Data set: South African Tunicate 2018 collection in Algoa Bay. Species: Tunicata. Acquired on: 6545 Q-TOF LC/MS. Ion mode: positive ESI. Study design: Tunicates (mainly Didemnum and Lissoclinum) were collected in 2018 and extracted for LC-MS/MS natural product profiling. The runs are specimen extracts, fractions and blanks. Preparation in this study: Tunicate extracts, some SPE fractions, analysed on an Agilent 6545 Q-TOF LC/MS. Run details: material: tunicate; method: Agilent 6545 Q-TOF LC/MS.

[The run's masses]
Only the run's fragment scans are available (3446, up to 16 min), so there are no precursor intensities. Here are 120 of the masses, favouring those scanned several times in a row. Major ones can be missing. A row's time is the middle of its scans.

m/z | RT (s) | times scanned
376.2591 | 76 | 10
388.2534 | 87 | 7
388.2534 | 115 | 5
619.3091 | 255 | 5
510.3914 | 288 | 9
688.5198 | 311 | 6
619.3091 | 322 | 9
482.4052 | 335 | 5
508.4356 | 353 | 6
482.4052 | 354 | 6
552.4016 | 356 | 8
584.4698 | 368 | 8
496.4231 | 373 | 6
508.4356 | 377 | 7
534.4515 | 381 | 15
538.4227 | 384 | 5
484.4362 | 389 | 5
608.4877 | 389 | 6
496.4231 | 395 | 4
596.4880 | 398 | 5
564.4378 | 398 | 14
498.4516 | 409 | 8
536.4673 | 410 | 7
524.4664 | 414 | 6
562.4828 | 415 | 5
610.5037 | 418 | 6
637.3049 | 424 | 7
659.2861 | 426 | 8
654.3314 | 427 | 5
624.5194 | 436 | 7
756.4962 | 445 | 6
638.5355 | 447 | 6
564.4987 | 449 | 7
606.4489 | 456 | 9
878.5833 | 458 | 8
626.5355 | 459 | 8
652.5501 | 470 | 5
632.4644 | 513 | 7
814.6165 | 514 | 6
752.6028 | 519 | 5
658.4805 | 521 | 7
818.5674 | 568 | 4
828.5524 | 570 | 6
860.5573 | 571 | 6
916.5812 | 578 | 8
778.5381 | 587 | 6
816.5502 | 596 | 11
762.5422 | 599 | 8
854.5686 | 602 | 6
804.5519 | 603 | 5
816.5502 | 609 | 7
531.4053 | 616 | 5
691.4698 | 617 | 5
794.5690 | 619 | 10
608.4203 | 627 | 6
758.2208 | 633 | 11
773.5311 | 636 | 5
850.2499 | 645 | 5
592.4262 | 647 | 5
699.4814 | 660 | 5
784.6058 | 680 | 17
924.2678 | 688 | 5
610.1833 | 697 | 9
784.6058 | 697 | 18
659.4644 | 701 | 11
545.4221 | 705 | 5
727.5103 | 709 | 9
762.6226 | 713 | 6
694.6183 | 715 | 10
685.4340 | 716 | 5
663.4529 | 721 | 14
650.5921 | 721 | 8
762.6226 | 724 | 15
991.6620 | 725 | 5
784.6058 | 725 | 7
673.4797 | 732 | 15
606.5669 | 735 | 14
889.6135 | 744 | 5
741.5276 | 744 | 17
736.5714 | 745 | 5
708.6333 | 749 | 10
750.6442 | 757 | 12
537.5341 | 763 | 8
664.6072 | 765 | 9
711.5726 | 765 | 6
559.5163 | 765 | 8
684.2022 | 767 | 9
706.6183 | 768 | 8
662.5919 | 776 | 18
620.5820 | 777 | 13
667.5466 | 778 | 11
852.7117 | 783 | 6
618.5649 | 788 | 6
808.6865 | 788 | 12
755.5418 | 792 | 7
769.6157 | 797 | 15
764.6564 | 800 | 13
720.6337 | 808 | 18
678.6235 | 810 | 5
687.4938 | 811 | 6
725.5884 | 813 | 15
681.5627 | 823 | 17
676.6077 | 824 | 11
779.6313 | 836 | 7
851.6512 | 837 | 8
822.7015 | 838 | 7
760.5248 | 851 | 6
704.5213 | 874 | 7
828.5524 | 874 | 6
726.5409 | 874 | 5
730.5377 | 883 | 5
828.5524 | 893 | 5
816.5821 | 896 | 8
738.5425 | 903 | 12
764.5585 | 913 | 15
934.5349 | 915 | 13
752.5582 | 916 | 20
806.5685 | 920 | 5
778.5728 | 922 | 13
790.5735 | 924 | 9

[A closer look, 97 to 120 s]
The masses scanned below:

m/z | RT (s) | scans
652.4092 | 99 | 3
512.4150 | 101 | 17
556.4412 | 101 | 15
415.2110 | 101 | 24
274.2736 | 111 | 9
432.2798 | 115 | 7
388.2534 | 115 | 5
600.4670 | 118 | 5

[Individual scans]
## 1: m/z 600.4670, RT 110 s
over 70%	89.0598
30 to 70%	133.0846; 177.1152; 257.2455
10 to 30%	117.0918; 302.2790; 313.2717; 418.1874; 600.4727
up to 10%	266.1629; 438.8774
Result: Composition C30H66NO10+; not identified further. This scan alone may not settle the call.

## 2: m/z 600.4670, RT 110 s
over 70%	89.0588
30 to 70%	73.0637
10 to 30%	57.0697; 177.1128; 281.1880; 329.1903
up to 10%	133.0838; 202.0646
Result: [M+NH4]+ of C30H62O10; a weak lead is Polidocanol, CCCCCCCCCCCCOCCOCCOCCOCCOCCOCCOCCOCCOCCO or something close to it.
Fragment ions: 177.1128: C8H17O4+; 89.0588: C4H9O2+; 57.0697: C4H9+

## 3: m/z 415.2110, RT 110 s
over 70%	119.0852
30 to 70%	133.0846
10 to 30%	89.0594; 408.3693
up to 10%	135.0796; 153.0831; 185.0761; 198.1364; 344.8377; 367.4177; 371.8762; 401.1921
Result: Ion formula probably C24H31O6+.
Fragment ions: 135.0796: C9H11O+; 119.0852: C9H11+

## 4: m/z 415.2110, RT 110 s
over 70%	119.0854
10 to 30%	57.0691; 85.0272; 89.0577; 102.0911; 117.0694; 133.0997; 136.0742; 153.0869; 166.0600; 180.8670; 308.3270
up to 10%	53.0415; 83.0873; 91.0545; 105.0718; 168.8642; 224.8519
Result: Composition C24H31O6+; not identified further.

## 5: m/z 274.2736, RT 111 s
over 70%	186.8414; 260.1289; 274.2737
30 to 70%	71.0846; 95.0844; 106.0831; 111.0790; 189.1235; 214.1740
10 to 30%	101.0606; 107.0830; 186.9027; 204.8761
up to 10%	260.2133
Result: Ion formula probably C16H36NO2+. Much of the strong signal is not assigned to this ion.

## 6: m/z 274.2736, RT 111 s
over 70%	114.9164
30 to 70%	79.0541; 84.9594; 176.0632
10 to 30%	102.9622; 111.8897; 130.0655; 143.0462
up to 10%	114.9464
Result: Ion formula probably C16H36NO2+. Much of the strong signal is not assigned to this ion.

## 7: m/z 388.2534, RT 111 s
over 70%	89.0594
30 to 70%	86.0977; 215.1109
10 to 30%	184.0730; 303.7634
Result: Composition C16H38NO9+; not identified further. This scan alone may not settle the call.

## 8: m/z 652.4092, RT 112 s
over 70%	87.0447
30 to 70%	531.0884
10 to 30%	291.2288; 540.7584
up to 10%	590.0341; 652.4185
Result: Likely HO-PEG14-OH, OCCOCCOCCOCCOCCOCCOCCOCCOCCOCCOCCOCCOCCOCCO (C28H58O15, [M+NH4]+). This scan alone may not settle the call.
Fragment ions: 652.4185: C28H62NO15+ (precursor); 87.0447: C4H7O2+
Candidates for C28H58O15 [M+NH4]+, with the chance of each: HO-PEG14-OH, OCCOCCOCCOCCOCCOCCOCCOCCOCCOCCOCCOCCOCCOCCO, p=77%; none of these, p=23%

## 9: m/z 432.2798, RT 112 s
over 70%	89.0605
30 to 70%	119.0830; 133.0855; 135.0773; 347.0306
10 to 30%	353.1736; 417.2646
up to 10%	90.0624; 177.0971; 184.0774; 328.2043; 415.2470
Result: Ion formula probably C18H42NO10+. This scan alone may not settle the call.
Fragment ions: 133.0855: C6H13O3+; 89.0605: C4H9O2+

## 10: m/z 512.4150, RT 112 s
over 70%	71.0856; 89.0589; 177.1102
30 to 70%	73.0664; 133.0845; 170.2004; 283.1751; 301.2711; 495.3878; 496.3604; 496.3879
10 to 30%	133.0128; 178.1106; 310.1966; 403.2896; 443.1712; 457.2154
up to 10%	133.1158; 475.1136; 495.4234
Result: Ion formula probably C26H58NO8+.

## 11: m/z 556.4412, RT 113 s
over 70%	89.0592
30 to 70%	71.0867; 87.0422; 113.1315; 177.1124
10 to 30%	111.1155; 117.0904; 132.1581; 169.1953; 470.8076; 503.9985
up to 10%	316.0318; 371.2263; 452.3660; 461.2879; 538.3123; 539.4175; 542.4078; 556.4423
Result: [M+NH4]+ of C28H58O9; probably Octaethylene glycol monododecyl ether, CCCCCCCCCCCCOCCOCCOCCOCCOCCOCCOCCOCCO or a near isomer.
Fragment ions: 556.4423: C28H62NO9+ (precursor); 539.4175: C28H59O9+ (loss of NH3); 371.2263: C16H35O9+; 177.1124: C8H17O4+; 169.1953: C12H25+; 117.0904: C6H13O2+; 113.1315: C8H17+; 89.0592: C4H9O2+

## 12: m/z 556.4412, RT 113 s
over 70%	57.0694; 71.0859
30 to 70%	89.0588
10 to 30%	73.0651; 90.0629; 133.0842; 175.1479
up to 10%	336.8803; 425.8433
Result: [M+NH4]+ of C28H58O9; probably Octaethylene glycol monododecyl ether, CCCCCCCCCCCCOCCOCCOCCOCCOCCOCCOCCOCCO or a near isomer. Class: Organooxygen compounds.
Fragment ions: 175.1479: C13H19+; 89.0588: C4H9O2+; 73.0651: C4H9O+; 71.0859: C5H11+; 57.0694: C4H9+

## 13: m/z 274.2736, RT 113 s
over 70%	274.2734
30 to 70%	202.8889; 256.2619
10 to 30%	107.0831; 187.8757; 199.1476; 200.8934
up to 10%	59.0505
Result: Ion formula probably C16H36NO2+.

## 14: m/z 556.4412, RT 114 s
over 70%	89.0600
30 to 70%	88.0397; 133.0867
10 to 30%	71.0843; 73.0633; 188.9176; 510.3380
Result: Ion formula probably C28H62NO9+. Class: Organooxygen compounds.
Fragment ions: 133.0867: C6H13O3+; 89.0600: C4H9O2+

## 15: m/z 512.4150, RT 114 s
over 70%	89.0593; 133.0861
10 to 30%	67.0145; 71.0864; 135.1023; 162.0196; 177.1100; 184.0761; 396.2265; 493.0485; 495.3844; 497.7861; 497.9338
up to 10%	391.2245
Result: Ion C26H58NO8+, likely [M+NH4]+ of C26H54O8; structure open.
Fragment ions: 135.1023: C6H15O3+; 133.0861: C6H13O3+; 89.0593: C4H9O2+; 71.0864: C5H11+
Candidates for C26H54O8 [M+NH4]+, with the chance of each: Dodecylheptaglycol, CCCCCCCCCCCCOCCOCCOCCOCCOCCOCCOCCO, p=38%; none of these, p=62%

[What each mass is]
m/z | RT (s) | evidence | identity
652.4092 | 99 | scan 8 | likely HO-PEG14-OH, C28H58O15 [M+NH4]+, usually a lab contaminant
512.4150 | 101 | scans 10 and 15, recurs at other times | probably C26H54O8 [M+NH4]+ (perhaps background, or a peak's tail)
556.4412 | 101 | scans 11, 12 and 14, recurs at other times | likely Octaethylene glycol monododecyl ether or an isomer, C28H58O9 [M+NH4]+, usually a lab contaminant (perhaps background, or a peak's tail)
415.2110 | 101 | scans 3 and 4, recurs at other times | tentatively C24H31O6+ (perhaps background, or a peak's tail)
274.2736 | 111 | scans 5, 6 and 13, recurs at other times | tentatively C16H36NO2+ (the spectrum may be mixed) (perhaps background, or a peak's tail)
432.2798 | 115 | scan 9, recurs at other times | tentatively C18H42NO10+ (perhaps background, or a peak's tail)
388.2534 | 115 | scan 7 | probably C16H38NO9+
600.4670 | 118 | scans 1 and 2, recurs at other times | tentatively Polidocanol or an isomer, C30H62O10 [M+NH4]+, usually a lab contaminant (perhaps background, or a peak's tail)